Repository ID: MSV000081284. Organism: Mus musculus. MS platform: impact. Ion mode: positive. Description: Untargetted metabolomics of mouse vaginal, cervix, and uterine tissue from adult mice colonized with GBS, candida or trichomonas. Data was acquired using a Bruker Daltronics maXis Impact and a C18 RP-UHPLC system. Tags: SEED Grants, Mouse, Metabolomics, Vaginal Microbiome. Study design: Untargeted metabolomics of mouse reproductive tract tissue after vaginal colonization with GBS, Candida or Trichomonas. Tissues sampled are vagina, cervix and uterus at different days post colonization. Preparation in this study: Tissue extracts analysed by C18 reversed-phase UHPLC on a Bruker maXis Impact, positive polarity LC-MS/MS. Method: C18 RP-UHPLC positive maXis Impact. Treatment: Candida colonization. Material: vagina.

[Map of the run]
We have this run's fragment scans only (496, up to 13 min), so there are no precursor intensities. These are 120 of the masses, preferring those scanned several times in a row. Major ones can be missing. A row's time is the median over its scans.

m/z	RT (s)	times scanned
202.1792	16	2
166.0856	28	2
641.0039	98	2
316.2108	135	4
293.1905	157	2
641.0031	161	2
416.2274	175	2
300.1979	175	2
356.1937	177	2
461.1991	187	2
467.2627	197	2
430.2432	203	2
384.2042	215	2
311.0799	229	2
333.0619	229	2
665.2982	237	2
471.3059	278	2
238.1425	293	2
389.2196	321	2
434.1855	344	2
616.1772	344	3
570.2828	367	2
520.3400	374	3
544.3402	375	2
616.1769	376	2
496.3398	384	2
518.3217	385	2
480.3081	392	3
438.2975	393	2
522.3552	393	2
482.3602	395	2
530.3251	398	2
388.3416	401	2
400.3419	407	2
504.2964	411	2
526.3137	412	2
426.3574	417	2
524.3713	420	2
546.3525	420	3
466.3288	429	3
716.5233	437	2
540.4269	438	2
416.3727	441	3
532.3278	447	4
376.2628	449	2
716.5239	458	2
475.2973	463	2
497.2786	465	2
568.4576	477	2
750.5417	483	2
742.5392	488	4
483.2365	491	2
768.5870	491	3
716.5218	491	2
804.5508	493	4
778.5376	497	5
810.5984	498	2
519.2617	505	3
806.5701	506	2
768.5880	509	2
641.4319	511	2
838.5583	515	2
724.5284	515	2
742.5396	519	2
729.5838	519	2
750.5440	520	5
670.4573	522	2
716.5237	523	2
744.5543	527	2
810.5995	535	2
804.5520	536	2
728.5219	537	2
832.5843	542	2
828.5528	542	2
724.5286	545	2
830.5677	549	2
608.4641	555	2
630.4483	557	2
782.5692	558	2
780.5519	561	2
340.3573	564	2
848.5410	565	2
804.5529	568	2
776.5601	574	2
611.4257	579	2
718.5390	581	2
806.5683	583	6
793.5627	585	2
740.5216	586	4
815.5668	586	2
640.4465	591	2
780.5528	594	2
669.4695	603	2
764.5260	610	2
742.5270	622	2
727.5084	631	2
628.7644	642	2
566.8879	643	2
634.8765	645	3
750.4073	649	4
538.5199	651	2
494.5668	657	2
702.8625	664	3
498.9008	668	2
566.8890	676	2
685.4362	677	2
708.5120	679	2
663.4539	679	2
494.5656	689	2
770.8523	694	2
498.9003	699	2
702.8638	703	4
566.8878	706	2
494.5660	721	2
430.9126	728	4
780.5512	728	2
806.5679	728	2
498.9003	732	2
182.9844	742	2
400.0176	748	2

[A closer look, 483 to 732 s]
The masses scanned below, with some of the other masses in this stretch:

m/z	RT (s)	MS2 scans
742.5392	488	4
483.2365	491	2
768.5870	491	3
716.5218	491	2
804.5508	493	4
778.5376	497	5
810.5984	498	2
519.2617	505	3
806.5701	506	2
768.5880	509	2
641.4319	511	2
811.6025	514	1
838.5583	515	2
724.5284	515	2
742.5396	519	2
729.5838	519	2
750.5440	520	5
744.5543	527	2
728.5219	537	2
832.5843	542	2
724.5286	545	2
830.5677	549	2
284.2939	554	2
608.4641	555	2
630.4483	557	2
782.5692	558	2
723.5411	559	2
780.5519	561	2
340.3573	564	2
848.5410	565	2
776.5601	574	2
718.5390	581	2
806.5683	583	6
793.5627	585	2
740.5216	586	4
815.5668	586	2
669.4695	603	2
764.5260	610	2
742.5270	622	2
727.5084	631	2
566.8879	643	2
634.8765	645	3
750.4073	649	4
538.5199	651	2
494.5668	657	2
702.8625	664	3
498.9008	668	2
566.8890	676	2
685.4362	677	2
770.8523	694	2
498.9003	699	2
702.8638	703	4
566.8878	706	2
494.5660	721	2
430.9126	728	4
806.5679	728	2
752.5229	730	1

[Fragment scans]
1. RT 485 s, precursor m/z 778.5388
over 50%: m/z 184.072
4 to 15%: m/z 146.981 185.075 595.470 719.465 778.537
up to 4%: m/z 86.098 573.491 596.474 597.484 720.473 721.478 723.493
Lipid PC 36:6 (C44H76NO8P, [M+H]+); chains and positions are not fixed.
Fragment ions: 719.465 = C41H68O8P+; 778.537 = precursor

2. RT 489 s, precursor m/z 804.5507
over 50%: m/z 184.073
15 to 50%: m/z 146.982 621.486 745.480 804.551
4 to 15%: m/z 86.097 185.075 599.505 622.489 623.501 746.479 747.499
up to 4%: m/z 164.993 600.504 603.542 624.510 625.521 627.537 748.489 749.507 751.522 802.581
Ion formula C44H80NNaO8P+; adduct and structure open. Class: Glycerophospholipids.
Fragment ions: 86.097 = C5H12N+; 146.982 = C2H5NaO4P+; 599.505 = C39H67O4+; 745.480 = C41H71NaO8P+; 804.551 = precursor

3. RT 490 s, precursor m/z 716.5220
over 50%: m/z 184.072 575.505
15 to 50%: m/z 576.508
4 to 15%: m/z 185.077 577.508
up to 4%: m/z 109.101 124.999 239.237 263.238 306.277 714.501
Ion formula C39H75NO8P+; adduct and structure open.
Fragment ions: 575.505 = C37H67O4+

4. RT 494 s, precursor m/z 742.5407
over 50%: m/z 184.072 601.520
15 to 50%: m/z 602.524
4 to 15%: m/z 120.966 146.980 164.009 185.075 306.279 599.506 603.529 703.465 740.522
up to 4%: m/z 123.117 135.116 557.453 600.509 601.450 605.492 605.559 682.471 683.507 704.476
Ion formula C41H77NO8P+; adduct and structure open. Class: Glycerophospholipids.
Fragment ions: 306.279 = C20H36NO+; 599.506 = C39H67O4+; 601.520 = C39H69O4+

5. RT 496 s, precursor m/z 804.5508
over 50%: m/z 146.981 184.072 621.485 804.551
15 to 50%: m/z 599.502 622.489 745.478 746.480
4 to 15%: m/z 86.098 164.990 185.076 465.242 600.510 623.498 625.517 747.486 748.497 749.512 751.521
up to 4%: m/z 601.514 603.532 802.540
Ion formula C44H80NNaO8P+; adduct and structure open. Class: Glycerophospholipids.
Fragment ions: 146.981 = C2H5NaO4P+; 465.242 = C25H38O6P+; 745.478 = C41H71NaO8P+; 751.521 = C41H77NaO8P+; 804.551 = precursor

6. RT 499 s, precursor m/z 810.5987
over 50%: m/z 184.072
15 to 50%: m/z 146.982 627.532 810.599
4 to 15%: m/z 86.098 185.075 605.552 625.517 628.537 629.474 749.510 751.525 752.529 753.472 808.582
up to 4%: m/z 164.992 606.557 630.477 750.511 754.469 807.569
Ion formula C44H86NNaO8P+; adduct and structure open. Class: Glycerophospholipids.
Fragment ions: 146.982 = C2H5NaO4P+; 605.552 = C39H73O4+; 751.525 = C41H77NaO8P+; 810.599 = precursor

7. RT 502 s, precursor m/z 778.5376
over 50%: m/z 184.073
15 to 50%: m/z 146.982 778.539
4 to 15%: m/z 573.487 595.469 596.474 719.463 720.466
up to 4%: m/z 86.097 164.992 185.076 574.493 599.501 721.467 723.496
Lipid PC 36:6 (C44H76NO8P, [M+H]+); chains and positions are not fixed.
Fragment ions: 573.487 = C37H65O4+; 719.463 = C41H68O8P+; 778.539 = precursor

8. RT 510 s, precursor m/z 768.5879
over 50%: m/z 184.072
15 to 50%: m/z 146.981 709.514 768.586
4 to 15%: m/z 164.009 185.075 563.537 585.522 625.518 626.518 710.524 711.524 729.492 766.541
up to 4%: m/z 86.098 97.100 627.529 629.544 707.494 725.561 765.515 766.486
Likely the lipid PC O-36:4 (C44H82NO7P, [M+H]+). A better scan would help confirm this.
Fragment ions: 563.537 = C37H71O3+; 585.522 = C39H69O3+; 709.514 = C41H74O7P+; 768.586 = precursor

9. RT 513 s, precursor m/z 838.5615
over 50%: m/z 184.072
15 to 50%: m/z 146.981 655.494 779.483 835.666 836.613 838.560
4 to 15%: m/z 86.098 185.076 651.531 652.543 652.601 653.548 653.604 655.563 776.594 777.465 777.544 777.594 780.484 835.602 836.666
Ion formula probably C46H81NO10P+. Class: Glycerophospholipids.
Fragment ions: 652.543 = C39H75NO4P+; 652.601 = C44H78NO2+; 655.563 = C43H75O4+; 777.544 = C45H78O8P+; 779.483 = C43H72O10P+; 838.560 = precursor

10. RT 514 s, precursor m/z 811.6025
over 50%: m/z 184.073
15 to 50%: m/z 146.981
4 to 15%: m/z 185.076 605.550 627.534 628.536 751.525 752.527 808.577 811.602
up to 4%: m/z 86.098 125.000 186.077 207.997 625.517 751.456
Likely the lipid PC 38:4 (C46H84NO8P, [M+H]+). The selected precursor is its M+1 isotope peak.

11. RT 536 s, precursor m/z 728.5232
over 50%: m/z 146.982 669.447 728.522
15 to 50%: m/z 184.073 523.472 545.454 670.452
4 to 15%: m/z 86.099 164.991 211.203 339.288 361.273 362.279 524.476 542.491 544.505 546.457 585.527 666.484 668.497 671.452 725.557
Ion C38H76NNaO8P+, likely [M+Na]+ of C38H76NO8P; structure open.
Fragment ions: 146.982 = C2H5NaO4P+; 164.991 = C2H7NaO5P+; 544.505 = C34H67NNaO2+; 668.497 = C36H72NNaO6P+; 669.447 = C35H67NaO8P+; 728.522 = precursor

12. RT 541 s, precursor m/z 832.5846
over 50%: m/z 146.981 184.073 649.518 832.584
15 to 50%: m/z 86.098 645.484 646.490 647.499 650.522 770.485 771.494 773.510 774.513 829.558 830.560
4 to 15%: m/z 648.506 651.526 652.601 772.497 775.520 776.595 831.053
Ion formula probably C46H84NNaO8P+. Class: Glycerophospholipids.
Fragment ions: 146.981 = C2H5NaO4P+; 648.506 = C37H72NNaO4P+; 773.510 = C43H75NaO8P+; 774.513 = C43H76NaO8P+•; 832.584 = precursor

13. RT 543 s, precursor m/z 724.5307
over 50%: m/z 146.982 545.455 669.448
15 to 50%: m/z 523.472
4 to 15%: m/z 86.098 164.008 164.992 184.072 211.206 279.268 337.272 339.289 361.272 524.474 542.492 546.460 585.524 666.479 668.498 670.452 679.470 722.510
Ion formula probably C41H75NO7P+. Much of the strong signal is not assigned to this ion.

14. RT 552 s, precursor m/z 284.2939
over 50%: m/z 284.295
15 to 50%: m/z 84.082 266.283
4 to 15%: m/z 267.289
Ion C18H38NO+, likely [M+H]+ of C18H37NO; structure open.

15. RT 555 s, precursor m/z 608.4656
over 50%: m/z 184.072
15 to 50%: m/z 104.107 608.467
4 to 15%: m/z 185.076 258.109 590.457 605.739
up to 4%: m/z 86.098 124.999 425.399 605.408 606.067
Fragments are those of a lysophosphatidylcholine. Mass fits LPC 24:0, C32H66NO7P, as [M+H]+. The spectrum gives chain length, not branching or attachment site.
Fragment ions: 104.107 = C5H14NO+; 258.109 = C8H21NO6P+; 590.457 = C32H65NO6P+; 608.467 = precursor

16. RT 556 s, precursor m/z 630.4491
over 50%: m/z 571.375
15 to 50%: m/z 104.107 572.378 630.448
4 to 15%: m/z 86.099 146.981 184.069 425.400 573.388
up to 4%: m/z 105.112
Elutes with scan 15, and together they fit one molecule, C32H66NO7P, as [M+H]+ there and [M+Na]+ here. Likely the lipid LPC 24:0 (C32H66NO7P, [M+Na]+).
Fragment ions: 104.107 = C5H14NO+; 425.400 = C27H53O3+; 571.375 = C29H57NaO7P+; 573.388 = C29H59NaO7P+; 630.448 = precursor

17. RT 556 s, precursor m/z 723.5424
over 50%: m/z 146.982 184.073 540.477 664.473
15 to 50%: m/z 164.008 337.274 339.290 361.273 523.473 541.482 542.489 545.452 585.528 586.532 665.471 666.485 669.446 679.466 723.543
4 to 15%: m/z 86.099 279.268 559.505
Ion formula probably C41H76N2O6P+.
Fragment ions: 279.268 = C19H35O+; 337.274 = C21H37O3+; 339.290 = C21H39O3+; 361.273 = C23H37O3+; 540.477 = C36H62NO2+; 586.532 = C35H73NO3P+; 664.473 = C38H67NO6P+; 666.485 = C38H69NO6P+; 723.543 = precursor

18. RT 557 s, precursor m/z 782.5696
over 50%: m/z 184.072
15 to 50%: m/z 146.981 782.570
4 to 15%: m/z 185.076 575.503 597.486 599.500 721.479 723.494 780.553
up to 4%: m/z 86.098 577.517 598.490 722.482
Ion formula probably C44H81NO8P+. Class: Glycerophospholipids.
Fragment ions: 575.503 = C37H67O4+; 599.500 = C39H67O4+; 723.494 = C41H72O8P+; 782.570 = precursor

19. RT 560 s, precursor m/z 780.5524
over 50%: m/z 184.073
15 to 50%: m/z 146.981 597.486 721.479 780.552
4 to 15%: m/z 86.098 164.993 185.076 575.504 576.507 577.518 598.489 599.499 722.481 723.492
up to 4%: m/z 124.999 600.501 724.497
Ion formula probably C42H80NNaO8P+. Class: Glycerophospholipids.
Fragment ions: 146.981 = C2H5NaO4P+; 164.993 = C2H7NaO5P+; 599.499 = C37H68NaO4+; 721.479 = C39H71NaO8P+; 723.492 = C39H73NaO8P+; 780.552 = precursor

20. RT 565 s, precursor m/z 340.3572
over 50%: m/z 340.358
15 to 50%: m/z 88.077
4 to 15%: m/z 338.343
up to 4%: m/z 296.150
Ion formula C22H46NO+; adduct and structure open. A better scan would help confirm this.

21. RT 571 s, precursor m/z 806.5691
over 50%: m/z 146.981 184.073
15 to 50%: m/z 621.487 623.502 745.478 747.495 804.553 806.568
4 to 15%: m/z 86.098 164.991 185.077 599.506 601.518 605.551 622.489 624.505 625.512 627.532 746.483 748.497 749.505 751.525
Ion C46H81NO8P+, likely [M+H]+ of C46H80NO8P; structure open. Class: Glycerophospholipids.
Fragment ions: 599.506 = C39H67O4+; 601.518 = C39H69O4+; 605.551 = C39H73O4+; 627.532 = C41H71O4+; 747.495 = C43H72O8P+; 751.525 = C43H76O8P+; 806.568 = precursor

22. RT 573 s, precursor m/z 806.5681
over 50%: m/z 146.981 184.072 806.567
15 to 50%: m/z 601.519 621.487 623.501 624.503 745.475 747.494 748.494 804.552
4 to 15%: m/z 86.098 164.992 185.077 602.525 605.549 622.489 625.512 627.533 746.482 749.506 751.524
Ion formula C46H81NO8P+; adduct and structure open. Class: Glycerophospholipids.
Fragment ions: 601.519 = C39H69O4+; 605.549 = C39H73O4+; 627.533 = C41H71O4+; 747.494 = C43H72O8P+; 748.494 = C42H71NO8P+; 751.524 = C43H76O8P+; 806.567 = precursor

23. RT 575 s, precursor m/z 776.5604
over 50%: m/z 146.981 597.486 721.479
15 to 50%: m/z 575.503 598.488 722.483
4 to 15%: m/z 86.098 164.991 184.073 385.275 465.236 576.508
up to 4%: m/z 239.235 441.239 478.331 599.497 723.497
Ion formula probably C45H79NO7P+. Much of the strong signal is not assigned to this ion.

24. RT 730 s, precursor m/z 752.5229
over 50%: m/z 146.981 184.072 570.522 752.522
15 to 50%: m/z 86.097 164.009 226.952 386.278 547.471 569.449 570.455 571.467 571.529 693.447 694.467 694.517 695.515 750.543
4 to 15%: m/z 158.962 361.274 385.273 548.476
Ion C40H76NNaO8P+, likely [M+Na]+ of C40H76NO8P; structure open. A better scan would help confirm this.
Fragment ions: 86.097 = C5H12N+; 146.981 = C2H5NaO4P+; 164.009 = C2H8NNaO4P+; 361.274 = C23H37O3+; 386.278 = C19H42NNaO3P+; 571.529 = C35H71O5+; 693.447 = C37H67NaO8P+; 752.522 = precursor

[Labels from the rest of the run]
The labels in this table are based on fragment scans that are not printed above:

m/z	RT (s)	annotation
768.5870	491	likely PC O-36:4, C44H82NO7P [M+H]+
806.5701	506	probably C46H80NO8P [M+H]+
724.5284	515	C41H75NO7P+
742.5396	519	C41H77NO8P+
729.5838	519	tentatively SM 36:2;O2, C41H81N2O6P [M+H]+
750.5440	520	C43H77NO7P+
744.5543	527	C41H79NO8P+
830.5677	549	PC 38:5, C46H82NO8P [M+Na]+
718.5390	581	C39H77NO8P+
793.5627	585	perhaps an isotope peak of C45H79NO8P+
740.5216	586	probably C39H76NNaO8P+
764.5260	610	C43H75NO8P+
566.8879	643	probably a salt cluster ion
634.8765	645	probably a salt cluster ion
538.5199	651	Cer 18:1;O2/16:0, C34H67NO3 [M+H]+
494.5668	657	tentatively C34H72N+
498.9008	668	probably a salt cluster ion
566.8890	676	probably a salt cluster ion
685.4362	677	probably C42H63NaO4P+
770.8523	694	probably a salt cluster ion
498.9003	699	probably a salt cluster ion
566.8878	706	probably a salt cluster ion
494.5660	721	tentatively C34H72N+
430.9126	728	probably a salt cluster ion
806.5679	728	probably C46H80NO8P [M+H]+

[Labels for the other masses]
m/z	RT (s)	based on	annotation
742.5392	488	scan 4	C41H77NO8P+
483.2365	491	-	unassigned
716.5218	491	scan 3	C39H75NO8P+
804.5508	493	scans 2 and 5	C44H80NNaO8P+
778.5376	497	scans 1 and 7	PC 36:6, C44H76NO8P [M+H]+
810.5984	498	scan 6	C44H86NNaO8P+
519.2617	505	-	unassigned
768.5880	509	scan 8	likely PC O-36:4, C44H82NO7P [M+H]+
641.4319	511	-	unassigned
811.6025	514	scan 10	perhaps an isotope peak of C46H85NO8P+
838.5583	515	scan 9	tentatively C46H81NO10P+
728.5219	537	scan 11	probably C38H76NO8P [M+Na]+
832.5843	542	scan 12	tentatively C46H84NNaO8P+
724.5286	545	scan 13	tentatively C41H75NO7P+ (the spectrum may be mixed)
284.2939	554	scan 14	probably C18H37NO [M+H]+
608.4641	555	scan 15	LPC 24:0, C32H66NO7P [M+H]+
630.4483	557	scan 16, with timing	probably [M+Na]+ of the molecule that gives 608.4641 (LPC 24:0)
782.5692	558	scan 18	tentatively C44H81NO8P+
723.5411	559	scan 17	tentatively C41H76N2O6P+
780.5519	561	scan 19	tentatively C42H80NNaO8P+
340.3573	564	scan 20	probably C22H46NO+
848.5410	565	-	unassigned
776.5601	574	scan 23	tentatively C45H79NO7P+ (the spectrum may be mixed)
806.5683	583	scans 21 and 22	probably C46H80NO8P [M+H]+
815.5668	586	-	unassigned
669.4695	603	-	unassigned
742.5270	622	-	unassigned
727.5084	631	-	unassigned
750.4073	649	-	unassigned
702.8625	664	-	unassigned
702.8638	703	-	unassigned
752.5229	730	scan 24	probably C40H76NO8P [M+Na]+

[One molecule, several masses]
- At 555 s, 2 masses probably come from one molecule, LPC 24:0 (C32H66NO7P): 608.4641 [M+H]+ and 630.4483 [M+Na]+.